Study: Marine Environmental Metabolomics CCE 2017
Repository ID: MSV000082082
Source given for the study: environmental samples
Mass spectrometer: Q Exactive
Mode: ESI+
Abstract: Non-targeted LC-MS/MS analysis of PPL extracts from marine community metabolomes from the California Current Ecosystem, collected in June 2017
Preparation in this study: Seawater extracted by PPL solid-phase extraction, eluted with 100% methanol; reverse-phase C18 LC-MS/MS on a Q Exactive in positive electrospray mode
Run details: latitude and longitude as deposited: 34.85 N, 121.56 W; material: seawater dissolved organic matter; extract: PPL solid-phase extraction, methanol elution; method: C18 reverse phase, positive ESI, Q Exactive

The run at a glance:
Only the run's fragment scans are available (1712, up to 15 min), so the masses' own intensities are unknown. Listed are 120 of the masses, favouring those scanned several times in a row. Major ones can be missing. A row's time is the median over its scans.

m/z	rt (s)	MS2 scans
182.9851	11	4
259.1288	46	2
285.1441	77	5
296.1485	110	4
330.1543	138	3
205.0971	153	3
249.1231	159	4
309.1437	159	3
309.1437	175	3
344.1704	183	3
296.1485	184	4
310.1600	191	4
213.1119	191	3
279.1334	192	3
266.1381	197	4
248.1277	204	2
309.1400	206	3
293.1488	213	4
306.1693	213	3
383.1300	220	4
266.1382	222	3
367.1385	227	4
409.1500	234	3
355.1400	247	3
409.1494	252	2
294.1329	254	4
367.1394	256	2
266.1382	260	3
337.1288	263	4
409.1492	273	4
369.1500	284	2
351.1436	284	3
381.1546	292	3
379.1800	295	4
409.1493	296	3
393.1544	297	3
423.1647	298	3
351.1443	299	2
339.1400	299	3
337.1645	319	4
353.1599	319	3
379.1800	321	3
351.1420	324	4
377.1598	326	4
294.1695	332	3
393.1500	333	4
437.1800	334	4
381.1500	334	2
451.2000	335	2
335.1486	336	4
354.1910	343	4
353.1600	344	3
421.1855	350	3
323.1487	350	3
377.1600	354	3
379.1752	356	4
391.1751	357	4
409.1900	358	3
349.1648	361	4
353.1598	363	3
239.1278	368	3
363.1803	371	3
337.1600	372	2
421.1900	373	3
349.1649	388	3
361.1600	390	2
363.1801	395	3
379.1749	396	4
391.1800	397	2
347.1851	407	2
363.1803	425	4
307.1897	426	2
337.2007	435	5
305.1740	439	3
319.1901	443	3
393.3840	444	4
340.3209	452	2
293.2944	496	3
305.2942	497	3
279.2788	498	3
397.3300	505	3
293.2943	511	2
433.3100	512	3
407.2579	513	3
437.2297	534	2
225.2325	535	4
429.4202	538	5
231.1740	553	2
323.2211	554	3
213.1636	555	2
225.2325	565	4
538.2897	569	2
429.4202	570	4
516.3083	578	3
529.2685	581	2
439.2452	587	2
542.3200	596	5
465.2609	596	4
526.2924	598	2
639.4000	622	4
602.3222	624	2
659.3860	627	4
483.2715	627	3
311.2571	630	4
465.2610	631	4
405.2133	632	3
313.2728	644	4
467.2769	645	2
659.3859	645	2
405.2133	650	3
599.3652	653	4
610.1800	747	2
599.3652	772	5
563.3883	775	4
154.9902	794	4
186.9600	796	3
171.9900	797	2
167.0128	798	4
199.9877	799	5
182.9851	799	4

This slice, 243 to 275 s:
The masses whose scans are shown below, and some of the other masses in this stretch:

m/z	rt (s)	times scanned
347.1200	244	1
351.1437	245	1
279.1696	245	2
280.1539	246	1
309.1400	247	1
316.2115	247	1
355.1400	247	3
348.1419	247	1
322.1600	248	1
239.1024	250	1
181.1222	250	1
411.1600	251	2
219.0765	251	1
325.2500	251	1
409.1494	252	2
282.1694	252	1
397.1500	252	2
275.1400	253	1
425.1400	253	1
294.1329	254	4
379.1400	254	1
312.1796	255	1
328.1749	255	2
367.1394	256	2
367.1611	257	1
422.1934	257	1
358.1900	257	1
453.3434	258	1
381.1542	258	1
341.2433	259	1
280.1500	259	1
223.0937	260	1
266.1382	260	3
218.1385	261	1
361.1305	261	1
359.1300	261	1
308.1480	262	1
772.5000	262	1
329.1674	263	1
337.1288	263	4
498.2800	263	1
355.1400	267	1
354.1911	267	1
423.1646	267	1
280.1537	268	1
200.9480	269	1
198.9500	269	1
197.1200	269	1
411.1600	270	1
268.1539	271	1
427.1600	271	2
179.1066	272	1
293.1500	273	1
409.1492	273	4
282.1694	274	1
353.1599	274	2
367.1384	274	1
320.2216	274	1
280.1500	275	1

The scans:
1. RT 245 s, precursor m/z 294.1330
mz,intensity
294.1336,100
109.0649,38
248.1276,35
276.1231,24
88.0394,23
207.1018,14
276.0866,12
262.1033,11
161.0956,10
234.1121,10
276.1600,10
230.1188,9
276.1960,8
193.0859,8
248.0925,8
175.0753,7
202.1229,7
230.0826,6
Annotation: The ion is C15H20NO5+. Confidence 1.00.
Assigned peaks: 88.0394 = C3H6NO2+ | 109.0649 = C7H9O+ | 161.0956 = C11H13O+ | 175.0753 = C11H11O2+ | 193.0859 = C11H13O3+ | 202.1229 = C13H16NO+ loss of C2H4O4 | 207.1018 = C12H15O3+ loss of C3H5NO2 | 234.1121 = C13H16NO3+ loss of C2H4O2 | 248.0925 = C13H14NO4+ loss of C2H6O | 248.1276 = C14H18NO3+ loss of CH2O2 | 276.1231 = C15H18NO4+ loss of H2O | 294.1336 = C15H20NO5+ precursor

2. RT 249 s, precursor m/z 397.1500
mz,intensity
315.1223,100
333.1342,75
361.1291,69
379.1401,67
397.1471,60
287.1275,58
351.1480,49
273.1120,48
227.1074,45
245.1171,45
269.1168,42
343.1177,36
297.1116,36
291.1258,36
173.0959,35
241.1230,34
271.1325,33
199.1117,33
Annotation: Likely formula C19H24O9 ([M+H]+, ion C19H25O9+). Confidence 0.95.
Assigned peaks: 173.0959 = C12H13O+ | 199.1117 = C14H15O+ | 227.1074 = C15H15O2+ | 241.1230 = C16H17O2+ | 245.1171 = C15H17O3+ | 269.1168 = C17H17O3+ | 271.1325 = C17H19O3+ | 273.1120 = C16H17O4+ | 287.1275 = C17H19O4+ | 297.1116 = C18H17O4+ | 315.1223 = C18H19O5+ | 333.1342 = C18H21O6+ loss of CH2O2 + H2O | 343.1177 = C19H19O6+ loss of 3 H2O | 361.1291 = C19H21O7+ loss of 2 H2O | 379.1401 = C19H23O8+ loss of H2O | 397.1471 = C19H25O9+ precursor

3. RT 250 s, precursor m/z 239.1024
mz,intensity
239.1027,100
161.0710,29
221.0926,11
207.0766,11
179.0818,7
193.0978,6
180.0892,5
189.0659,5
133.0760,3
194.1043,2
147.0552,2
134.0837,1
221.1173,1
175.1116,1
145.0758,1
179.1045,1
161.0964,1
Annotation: Likely formula C11H14N2O4 ([M+H]+, ion C11H15N2O4+). Confidence 0.98.
Assigned peaks: 133.0760 = C8H9N2+ | 145.0758 = C9H9N2+ loss of C2H6O4 | 147.0552 = C8H7N2O+ loss of C3H8O3 | 161.0710 = C9H9N2O+ loss of C2H6O3 | 179.0818 = C9H11N2O2+ loss of C2H4O2 | 180.0892 = C9H12N2O2+• | 189.0659 = C10H9N2O2+ | 193.0978 = C10H13N2O2+ loss of CH2O2 | 207.0766 = C10H11N2O3+ loss of CH4O | 221.0926 = C11H13N2O3+ loss of H2O | 239.1027 = C11H15N2O4+ precursor
Ranked candidates for C11H14N2O4 [M+H]+: 3-[5-(3-methoxy-3-oxopropyl)pyrazin-2-yl]propanoic acid, COC(=O)CCc1cnc(CCC(=O)O)cn1 (0.17) | other (0.83)

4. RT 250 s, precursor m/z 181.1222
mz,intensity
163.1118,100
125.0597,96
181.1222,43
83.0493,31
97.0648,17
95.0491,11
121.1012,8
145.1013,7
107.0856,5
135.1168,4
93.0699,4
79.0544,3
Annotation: Likely formula C11H16O2 ([M+H]+, ion C11H17O2+). Confidence 0.96.
Assigned peaks: 83.0493 = C5H7O+ loss of C6H10O | 95.0491 = C6H7O+ loss of C5H10O | 97.0648 = C6H9O+ loss of C5H8O | 107.0856 = C8H11+ loss of C3H6O2 | 121.1012 = C9H13+ loss of C2H4O2 | 125.0597 = C7H9O2+ loss of C4H8 | 135.1168 = C10H15+ loss of CH2O2 | 163.1118 = C11H15O+ loss of H2O | 181.1222 = C11H17O2+ precursor
Ranked candidates for C11H16O2 [M+H]+: 3-methyl-1-(7-oxabicyclo[2.2.1]heptan-2-yl)but-2-en-1-one, CC(C)=CC(=O)C1CC2CCC1O2 (0.10) | 2,2-dimethyl-5,6,7,8-tetrahydro-3H-chromen-4-one, CC1(C)CC(=O)C2=C(CCCC2)O1 (0.06) | CC(C)=CC(=O)CC1CCCC1=O (in silico) (0.03) | other (0.81)

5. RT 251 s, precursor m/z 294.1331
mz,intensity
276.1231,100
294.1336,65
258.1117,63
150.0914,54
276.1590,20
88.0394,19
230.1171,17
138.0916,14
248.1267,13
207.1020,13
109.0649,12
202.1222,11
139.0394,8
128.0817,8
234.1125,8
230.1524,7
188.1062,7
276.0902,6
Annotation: Likely formula C15H19NO5 ([M+H]+, ion C15H20NO5+). Confidence 0.80.
Assigned peaks: 88.0394 = C3H6NO2+ | 109.0649 = C7H9O+ | 138.0916 = C8H12NO+ | 139.0394 = C7H7O3+ | 150.0914 = C9H12NO+ | 188.1062 = C12H14NO+ | 202.1222 = C13H16NO+ loss of C2H4O4 | 207.1020 = C12H15O3+ loss of C3H5NO2 | 230.1171 = C14H16NO2+ loss of CH2O2 + H2O | 234.1125 = C13H16NO3+ loss of C2H4O2 | 258.1117 = C15H16NO3+ loss of 2 H2O | 276.1231 = C15H18NO4+ loss of H2O | 294.1336 = C15H20NO5+ precursor

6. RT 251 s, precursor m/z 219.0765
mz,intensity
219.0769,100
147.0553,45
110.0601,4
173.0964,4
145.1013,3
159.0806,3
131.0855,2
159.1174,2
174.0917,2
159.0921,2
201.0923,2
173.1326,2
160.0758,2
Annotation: Tentatively O=C(O)CCn1cnc2ccccc2c1=O or a related isomer (C11H10N2O3, [M+H]+). Confidence 0.54. Likely class: Diazanaphthalenes.
Assigned peaks: 110.0601 = C6H8NO+ | 131.0855 = C10H11+ loss of CN2O3 | 147.0553 = C8H7N2O+ loss of C3H4O2 | 219.0769 = C11H11N2O3+ precursor
Ranked candidates for C11H10N2O3 [M+H]+: O=C(O)CCn1cnc2ccccc2c1=O (0.13) | other (0.87)

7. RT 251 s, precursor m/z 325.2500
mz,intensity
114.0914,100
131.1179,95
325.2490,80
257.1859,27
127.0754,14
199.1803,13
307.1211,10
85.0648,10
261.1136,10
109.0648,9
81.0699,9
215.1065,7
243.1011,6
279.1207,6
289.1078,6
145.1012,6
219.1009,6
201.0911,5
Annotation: The ion is C18H33N2O3+. Confidence 1.00.
Assigned peaks: 81.0699 = C6H9+ | 85.0648 = C5H9O+ | 109.0648 = C7H9O+ | 114.0914 = C6H12NO+ | 127.0754 = C7H11O2+ | 131.1179 = C6H15N2O+ | 199.1803 = C11H23N2O+ | 257.1859 = C13H25N2O3+ loss of C5H8 | 325.2490 = C18H33N2O3+ precursor

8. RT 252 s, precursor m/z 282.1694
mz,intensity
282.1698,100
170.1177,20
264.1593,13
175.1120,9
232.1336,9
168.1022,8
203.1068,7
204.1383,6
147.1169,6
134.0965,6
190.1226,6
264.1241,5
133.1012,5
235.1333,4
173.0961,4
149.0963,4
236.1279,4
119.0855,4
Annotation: The ion is C15H24NO4+. Confidence 0.99.
Assigned peaks: 119.0855 = C9H11+ | 134.0965 = C9H12N+ | 147.1169 = C11H15+ | 149.0963 = C10H13O+ | 168.1022 = C9H14NO2+ | 170.1177 = C9H16NO2+ | 173.0961 = C12H13O+ | 175.1120 = C12H15O+ | 190.1226 = C12H16NO+ loss of C3H8O3 | 203.1068 = C13H15O2+ | 204.1383 = C13H18NO+ loss of C2H6O3 | 232.1336 = C14H18NO2+ | 235.1333 = C14H19O3+ loss of CH5NO | 236.1279 = C13H18NO3+ loss of C2H6O | 264.1593 = C15H22NO3+ loss of H2O | 282.1698 = C15H24NO4+ precursor

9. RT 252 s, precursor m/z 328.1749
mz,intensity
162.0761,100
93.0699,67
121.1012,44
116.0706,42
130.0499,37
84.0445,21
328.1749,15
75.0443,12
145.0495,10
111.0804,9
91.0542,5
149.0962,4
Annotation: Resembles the [M+H]+ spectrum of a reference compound (CC(=CCNC(CCC(=O)O)C(=O)O)CCC=C(C)C(=O)O, m/z 314.1598); the precursor differs by +CH2. Likely C16H25NO6, observed as [M+H]+. Probably one more CH2 (methylated form or homolog); the site is not known.
Assigned peaks: 75.0443 = C3H7O2+ | 84.0445 = C4H6NO+ | 91.0542 = C7H7+ | 93.0699 = C7H9+ | 111.0804 = C7H11O+ | 116.0706 = C5H10NO2+ | 121.1012 = C9H13+ | 130.0499 = C5H8NO3+ | 149.0962 = C10H13O+ | 162.0761 = C6H12NO4+ | 328.1749 = C16H26NO6+ precursor

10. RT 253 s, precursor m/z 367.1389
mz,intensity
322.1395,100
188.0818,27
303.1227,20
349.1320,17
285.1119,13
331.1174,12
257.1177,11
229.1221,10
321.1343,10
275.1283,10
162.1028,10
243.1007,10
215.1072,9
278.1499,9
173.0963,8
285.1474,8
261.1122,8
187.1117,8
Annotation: The ion is C18H23O8+. This scan alone may not settle the call.

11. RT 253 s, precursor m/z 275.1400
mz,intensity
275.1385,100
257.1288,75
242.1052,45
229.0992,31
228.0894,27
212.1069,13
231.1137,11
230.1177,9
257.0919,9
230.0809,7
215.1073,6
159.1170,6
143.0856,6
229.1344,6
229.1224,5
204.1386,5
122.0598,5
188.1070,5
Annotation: Likely formula C15H18N2O3 ([M+H]+, ion C15H19N2O3+). Confidence 0.74.
Assigned peaks: 122.0598 = C7H8NO+ | 143.0856 = C11H11+ | 159.1170 = C12H15+ | 188.1070 = C12H14NO+ loss of C3H5NO2 | 204.1386 = C13H18NO+ loss of C2HNO2 | 212.1069 = C14H14NO+ loss of CH5NO2 | 215.1073 = C14H15O2+ loss of CH4N2O | 228.0894 = C13H12N2O2+• | 229.1344 = C14H17N2O+ loss of CH2O2 | 230.0809 = C13H12NO3+ loss of C2H7N | 230.1177 = C14H16NO2+ loss of CH3NO | 231.1137 = C13H15N2O2+ loss of C2H4O | 242.1052 = C14H14N2O2+• | 257.1288 = C15H17N2O2+ loss of H2O | 275.1385 = C15H19N2O3+ precursor

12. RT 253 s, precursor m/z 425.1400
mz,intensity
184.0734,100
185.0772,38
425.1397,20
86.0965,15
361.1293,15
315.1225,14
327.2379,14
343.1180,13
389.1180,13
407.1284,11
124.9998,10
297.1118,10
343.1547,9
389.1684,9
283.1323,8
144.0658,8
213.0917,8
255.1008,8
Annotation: Probably not a sample metabolite as such: calcium adduct ion, CaC15H31NO8S+. This scan alone may not settle the call. Confidence 0.68.

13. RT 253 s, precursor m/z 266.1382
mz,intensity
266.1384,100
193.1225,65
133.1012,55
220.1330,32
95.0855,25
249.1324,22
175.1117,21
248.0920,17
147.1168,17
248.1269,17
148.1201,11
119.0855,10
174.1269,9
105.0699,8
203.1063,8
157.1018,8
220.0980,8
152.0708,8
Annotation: The ion is C14H20NO4+. Confidence 0.99.
Assigned peaks: 95.0855 = C7H11+ | 105.0699 = C8H9+ | 119.0855 = C9H11+ | 147.1168 = C11H15+ | 152.0708 = C8H10NO2+ | 157.1018 = C12H13+ | 174.1269 = C12H16N+ loss of C2H4O4 | 175.1117 = C12H15O+ loss of C2H5NO3 | 193.1225 = C12H17O2+ loss of C2H3NO2 | 203.1063 = C13H15O2+ loss of CH5NO2 | 220.1330 = C13H18NO2+ loss of CH2O2 | 266.1384 = C14H20NO4+ precursor

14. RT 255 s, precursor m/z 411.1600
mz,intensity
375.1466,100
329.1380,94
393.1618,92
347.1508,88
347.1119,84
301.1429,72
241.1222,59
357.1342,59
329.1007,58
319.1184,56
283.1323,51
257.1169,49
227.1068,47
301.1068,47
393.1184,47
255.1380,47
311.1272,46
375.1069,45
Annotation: Probably not a sample metabolite as such: calcium adduct ion, CaC15H33NO7S+. Confidence 0.65.

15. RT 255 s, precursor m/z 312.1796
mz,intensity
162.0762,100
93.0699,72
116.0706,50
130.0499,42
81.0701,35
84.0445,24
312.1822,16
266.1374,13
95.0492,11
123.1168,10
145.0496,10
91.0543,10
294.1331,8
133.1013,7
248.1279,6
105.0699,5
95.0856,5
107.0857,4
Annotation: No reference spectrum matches. Candidate ion formulas, none certain: C16H26NO5+ 0.48. Mass differences fit C2H6O to 266.1374. By mass alone: 162.0762 C6H12NO4+, 145.0496 C6H9O4+, 130.0499 C5H8NO3+, 123.1168 C9H15+, 116.0706 C5H10NO2+, 95.0492 C6H7O+, 93.0699 C7H9+, 91.0543 C7H7+, 84.0445 C4H6NO+, 81.0701 C6H9+. Commonly read as 84.0445 (glutamate or glutamine fragment), though other structures fit.

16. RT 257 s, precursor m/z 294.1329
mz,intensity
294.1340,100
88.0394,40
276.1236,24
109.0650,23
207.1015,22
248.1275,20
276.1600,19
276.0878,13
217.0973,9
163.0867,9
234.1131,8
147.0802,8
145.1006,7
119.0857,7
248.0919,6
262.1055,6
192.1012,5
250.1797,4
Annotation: The ion is C15H20NO5+. Confidence 0.94.
Assigned peaks: 88.0394 = C3H6NO2+ | 109.0650 = C7H9O+ | 119.0857 = C9H11+ | 147.0802 = C10H11O+ | 192.1012 = C11H14NO2+ | 207.1015 = C12H15O3+ loss of C3H5NO2 | 234.1131 = C13H16NO3+ loss of C2H4O2 | 248.0919 = C13H14NO4+ loss of C2H6O | 248.1275 = C14H18NO3+ loss of CH2O2 | 276.1236 = C15H18NO4+ loss of H2O | 294.1340 = C15H20NO5+ precursor

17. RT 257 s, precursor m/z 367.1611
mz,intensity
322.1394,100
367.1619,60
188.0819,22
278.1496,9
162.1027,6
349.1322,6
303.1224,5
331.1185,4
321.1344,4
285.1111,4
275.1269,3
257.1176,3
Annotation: Ion formula probably C16H23N4O6+. This scan alone may not settle the call. Confidence 0.74.
Assigned peaks: 162.1027 = C9H12N3+ | 188.0819 = C10H10N3O+ | 278.1496 = C14H20N3O3+ loss of C2H3NO3 | 322.1394 = C15H20N3O5+ loss of CH3NO | 367.1619 = C16H23N4O6+ precursor

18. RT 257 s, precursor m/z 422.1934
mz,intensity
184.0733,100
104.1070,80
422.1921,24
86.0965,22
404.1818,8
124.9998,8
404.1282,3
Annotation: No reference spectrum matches. Candidate ion formulas, none certain: C18H33NO8P+ 0.70; C23H29NNaO5+ 0.25. Top candidate: [M+H]+ of C18H32NO8P. Under C18H33NO8P+: fragments: 404.1818 C18H31NO7P+, 184.0733 C5H15NO4P+, 124.9998 C2H6O4P+, 104.1070 C5H14NO+, 86.0965 C5H12N+.

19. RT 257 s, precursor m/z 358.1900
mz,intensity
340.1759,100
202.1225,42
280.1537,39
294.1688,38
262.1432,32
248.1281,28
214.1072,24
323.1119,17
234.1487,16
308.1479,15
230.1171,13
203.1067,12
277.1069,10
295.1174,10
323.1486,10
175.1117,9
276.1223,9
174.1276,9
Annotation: Probably not a sample metabolite as such: calcium adduct ion, CaC16H32NO5+. Confidence 0.53.

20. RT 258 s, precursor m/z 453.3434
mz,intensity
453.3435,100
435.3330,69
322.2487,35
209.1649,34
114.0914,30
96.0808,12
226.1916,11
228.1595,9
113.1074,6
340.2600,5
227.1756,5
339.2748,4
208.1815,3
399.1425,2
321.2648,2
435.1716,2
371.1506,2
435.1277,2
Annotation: The ion is C24H45N4O4+. Confidence 0.99. Likely class: Lactams.
Assigned peaks: 96.0808 = C6H10N+ | 113.1074 = C6H13N2+ | 114.0914 = C6H12NO+ | 209.1649 = C12H21N2O+ | 226.1916 = C12H24N3O+ | 227.1756 = C12H23N2O2+ | 228.1595 = C12H22NO3+ | 322.2487 = C18H32N3O2+ | 339.2748 = C18H35N4O2+ | 340.2600 = C18H34N3O3+ | 435.3330 = C24H43N4O3+ loss of H2O | 453.3435 = C24H45N4O4+ precursor

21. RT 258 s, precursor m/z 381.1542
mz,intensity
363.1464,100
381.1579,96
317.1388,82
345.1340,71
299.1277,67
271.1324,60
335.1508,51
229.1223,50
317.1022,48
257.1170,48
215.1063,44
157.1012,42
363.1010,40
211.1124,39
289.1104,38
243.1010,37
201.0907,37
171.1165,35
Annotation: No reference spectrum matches. Formula: undetermined. Mass differences fit 2 H2O to 345.1340, CH2O2 + H2O to 317.1388, C6H12O6 to 201.0907. By mass alone: 171.1165 C13H15+, 157.1012 C12H13+.

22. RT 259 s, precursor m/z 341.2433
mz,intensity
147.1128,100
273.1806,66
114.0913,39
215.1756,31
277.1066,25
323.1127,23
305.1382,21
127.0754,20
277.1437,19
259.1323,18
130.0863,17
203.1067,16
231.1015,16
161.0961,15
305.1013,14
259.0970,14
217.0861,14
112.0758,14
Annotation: Ion formula probably C18H33N2O4+. Confidence 0.67.
Assigned peaks: 112.0758 = C6H10NO+ | 114.0913 = C6H12NO+ | 127.0754 = C7H11O2+ | 130.0863 = C6H12NO2+ | 147.1128 = C6H15N2O2+ | 161.0961 = C11H13O+ | 215.1756 = C11H23N2O2+ | 273.1806 = C13H25N2O4+ loss of C5H8

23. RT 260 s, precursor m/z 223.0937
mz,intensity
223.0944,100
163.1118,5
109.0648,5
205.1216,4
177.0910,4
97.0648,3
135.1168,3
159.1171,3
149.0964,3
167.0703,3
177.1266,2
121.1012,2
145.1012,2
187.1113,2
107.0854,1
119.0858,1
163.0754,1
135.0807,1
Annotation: Ion formula probably C10H16NaO4+. Confidence 0.68.
Assigned peaks: 97.0648 = C6H9O+ | 107.0854 = C8H11+ | 109.0648 = C7H9O+ | 119.0858 = C9H11+ | 121.1012 = C9H13+ | 135.0807 = C9H11O+ | 149.0964 = C10H13O+ | 163.0754 = C10H11O2+ | 167.0703 = C9H11O3+ | 223.0944 = C10H16NaO4+ precursor

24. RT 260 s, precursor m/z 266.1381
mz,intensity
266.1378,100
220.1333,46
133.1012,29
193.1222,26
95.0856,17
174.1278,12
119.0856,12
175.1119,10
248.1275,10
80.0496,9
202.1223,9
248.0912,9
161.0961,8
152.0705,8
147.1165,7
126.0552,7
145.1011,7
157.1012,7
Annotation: Level 3: related to the [M+H]+ ion of 3-Pyrrolidineacetic acid, 2-carboxy-4-[(1Z,3E,5R)-5-carboxy-1-methyl-1,3-hexadien-1-yl]-, (2S,3S,4S)-, CC(=CC=CC(C)C(=O)O)C1CNC(C(=O)O)C1CC(=O)O, with -CH2O2 (-46.0055 Da). Formula C14H19NO4, [M+H]+. The link is tentative.
Assigned peaks: 80.0496 = C5H6N+ | 95.0856 = C7H11+ | 119.0856 = C9H11+ | 126.0552 = C6H8NO2+ | 147.1165 = C11H15+ | 152.0705 = C8H10NO2+ | 157.1012 = C12H13+ | 161.0961 = C11H13O+ | 174.1278 = C12H16N+ loss of C2H4O4 | 175.1119 = C12H15O+ loss of C2H5NO3 | 193.1222 = C12H17O2+ loss of C2H3NO2 | 202.1223 = C13H16NO+ loss of CH2O2 + H2O | 220.1333 = C13H18NO2+ loss of CH2O2 | 248.1275 = C14H18NO3+ loss of H2O | 266.1378 = C14H20NO4+ precursor

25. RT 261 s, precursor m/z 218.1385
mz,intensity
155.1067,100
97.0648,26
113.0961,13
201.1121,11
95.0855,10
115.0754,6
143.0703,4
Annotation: The ion is C10H20NO4+. Confidence 1.00.
Assigned peaks: 95.0855 = C7H11+ | 97.0648 = C6H9O+ | 113.0961 = C7H13O+ | 115.0754 = C6H11O2+ | 143.0703 = C7H11O3+ loss of C3H9NO | 155.1067 = C9H15O2+ loss of CH5NO2 | 201.1121 = C10H17O4+ loss of NH3

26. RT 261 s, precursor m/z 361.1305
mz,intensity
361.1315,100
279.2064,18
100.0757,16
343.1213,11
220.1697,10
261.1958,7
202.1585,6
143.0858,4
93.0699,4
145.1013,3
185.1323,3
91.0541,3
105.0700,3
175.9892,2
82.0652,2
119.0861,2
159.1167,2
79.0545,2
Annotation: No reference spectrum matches. Formula: undetermined. Mass differences fit H2O to 343.1213. By mass alone: 159.1167 C12H15+, 143.0858 C11H11+, 119.0861 C9H11+, 105.0700 C8H9+, 100.0757 C5H10NO+, 93.0699 C7H9+, 91.0541 C7H7+, 82.0652 C5H8N+, 79.0545 C6H7+. Commonly read as 91.0541 (benzyl or tropylium), though other structures fit.

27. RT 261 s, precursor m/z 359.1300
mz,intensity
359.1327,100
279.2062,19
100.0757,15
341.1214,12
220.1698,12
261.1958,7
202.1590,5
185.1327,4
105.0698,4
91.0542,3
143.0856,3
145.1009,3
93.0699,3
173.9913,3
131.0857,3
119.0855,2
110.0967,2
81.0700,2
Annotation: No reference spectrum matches. Formula: undetermined. By mass alone: 143.0856 C11H11+, 131.0857 C10H11+, 119.0855 C9H11+, 110.0967 C7H12N+, 105.0698 C8H9+, 100.0757 C5H10NO+, 93.0699 C7H9+, 91.0542 C7H7+, 81.0700 C6H9+. Commonly read as 91.0542 (benzyl or tropylium), though other structures fit.

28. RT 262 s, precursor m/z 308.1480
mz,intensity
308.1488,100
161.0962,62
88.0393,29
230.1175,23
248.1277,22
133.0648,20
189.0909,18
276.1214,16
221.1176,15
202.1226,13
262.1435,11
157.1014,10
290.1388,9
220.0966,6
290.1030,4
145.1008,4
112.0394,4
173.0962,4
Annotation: The ion is C16H22NO5+. Confidence 0.98. Likely class: Carboxylic acids and derivatives.
Assigned peaks: 88.0393 = C3H6NO2+ | 112.0394 = C5H6NO2+ | 133.0648 = C9H9O+ | 157.1014 = C12H13+ | 161.0962 = C11H13O+ | 173.0962 = C12H13O+ | 189.0909 = C12H13O2+ | 202.1226 = C13H16NO+ | 220.0966 = C12H14NO3+ loss of C4H8O2 | 221.1176 = C13H17O3+ loss of C3H5NO2 | 230.1175 = C14H16NO2+ loss of C2H6O3 | 248.1277 = C14H18NO3+ loss of C2H4O2 | 262.1435 = C15H20NO3+ loss of CH2O2 | 290.1388 = C16H20NO4+ loss of H2O | 308.1488 = C16H22NO5+ precursor

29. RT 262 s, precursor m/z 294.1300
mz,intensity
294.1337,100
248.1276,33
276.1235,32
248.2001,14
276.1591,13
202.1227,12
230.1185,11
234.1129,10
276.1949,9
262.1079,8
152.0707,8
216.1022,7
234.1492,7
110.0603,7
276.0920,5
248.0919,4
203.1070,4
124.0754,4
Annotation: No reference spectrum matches. Formula: undetermined. By mass alone: 152.0707 C8H10NO2+, 124.0754 C7H10NO+, 110.0603 C6H8NO+.

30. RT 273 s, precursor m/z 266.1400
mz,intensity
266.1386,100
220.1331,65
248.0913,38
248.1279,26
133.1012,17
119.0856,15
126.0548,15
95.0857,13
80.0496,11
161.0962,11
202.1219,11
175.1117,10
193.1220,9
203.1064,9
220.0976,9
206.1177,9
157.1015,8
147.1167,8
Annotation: The ion is C14H20NO4+. Confidence 0.98.
Assigned peaks: 80.0496 = C5H6N+ | 95.0857 = C7H11+ | 119.0856 = C9H11+ | 126.0548 = C6H8NO2+ | 147.1167 = C11H15+ | 157.1015 = C12H13+ | 161.0962 = C11H13O+ | 175.1117 = C12H15O+ loss of C2H5NO3 | 193.1220 = C12H17O2+ loss of C2H3NO2 | 202.1219 = C13H16NO+ loss of CH2O2 + H2O | 203.1064 = C13H15O2+ loss of CH5NO2 | 206.1177 = C12H16NO2+ loss of C2H4O2 | 220.0976 = C12H14NO3+ loss of C2H6O | 220.1331 = C13H18NO2+ loss of CH2O2 | 248.1279 = C14H18NO3+ loss of H2O | 266.1386 = C14H20NO4+ precursor

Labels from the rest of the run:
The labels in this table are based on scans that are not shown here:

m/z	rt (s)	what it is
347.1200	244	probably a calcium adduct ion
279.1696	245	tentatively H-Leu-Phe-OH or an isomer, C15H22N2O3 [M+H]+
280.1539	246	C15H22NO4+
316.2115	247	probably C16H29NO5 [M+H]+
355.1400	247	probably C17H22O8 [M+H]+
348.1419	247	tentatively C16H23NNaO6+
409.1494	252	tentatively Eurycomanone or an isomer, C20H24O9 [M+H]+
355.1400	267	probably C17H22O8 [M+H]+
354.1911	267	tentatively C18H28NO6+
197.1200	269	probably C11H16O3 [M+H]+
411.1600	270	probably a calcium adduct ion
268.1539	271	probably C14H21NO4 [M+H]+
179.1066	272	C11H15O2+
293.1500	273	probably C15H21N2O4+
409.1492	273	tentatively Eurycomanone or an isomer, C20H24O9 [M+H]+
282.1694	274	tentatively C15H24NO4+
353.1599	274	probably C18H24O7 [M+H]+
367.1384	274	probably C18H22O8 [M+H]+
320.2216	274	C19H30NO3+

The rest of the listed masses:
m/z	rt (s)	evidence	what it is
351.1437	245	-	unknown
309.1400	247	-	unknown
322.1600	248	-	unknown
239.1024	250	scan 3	probably C11H14N2O4 [M+H]+
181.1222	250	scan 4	probably C11H16O2 [M+H]+
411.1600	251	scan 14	probably a calcium adduct ion
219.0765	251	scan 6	tentatively O=C(O)CCn1cnc2ccccc2c1=O or an isomer, C11H10N2O3 [M+H]+
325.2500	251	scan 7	C18H33N2O3+
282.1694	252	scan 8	C15H24NO4+
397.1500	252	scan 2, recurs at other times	probably C19H24O9 [M+H]+ (perhaps background, or a peak's tail)
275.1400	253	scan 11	probably C15H18N2O3 [M+H]+
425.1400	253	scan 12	probably a calcium adduct ion
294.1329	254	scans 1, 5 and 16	probably C15H19NO5 [M+H]+
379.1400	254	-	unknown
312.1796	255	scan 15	unknown
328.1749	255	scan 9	probably C16H25NO6 [M+H]+
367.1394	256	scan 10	probably C18H23O8+
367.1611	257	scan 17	tentatively C16H23N4O6+
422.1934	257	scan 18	unknown
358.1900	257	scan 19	probably a calcium adduct ion
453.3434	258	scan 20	C24H45N4O4+
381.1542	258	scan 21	unknown
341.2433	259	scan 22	tentatively C18H33N2O4+
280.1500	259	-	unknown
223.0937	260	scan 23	tentatively C10H16NaO4+
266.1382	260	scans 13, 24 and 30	probably C14H19NO4 [M+H]+
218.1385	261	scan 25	C10H20NO4+
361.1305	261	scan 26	unknown
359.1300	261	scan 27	unknown
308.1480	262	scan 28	C16H22NO5+
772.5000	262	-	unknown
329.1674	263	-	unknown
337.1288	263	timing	probably [M+H-H2O]+ of the molecule that gives 355.1400 (C17H22O8)
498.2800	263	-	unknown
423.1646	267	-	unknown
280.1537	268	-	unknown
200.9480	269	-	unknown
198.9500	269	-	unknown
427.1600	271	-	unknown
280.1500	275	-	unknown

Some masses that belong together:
- At 267 s, 2 masses probably come from one molecule, C17H22O8: 355.1400 [M+H]+ and 337.1288 [M+H-H2O]+.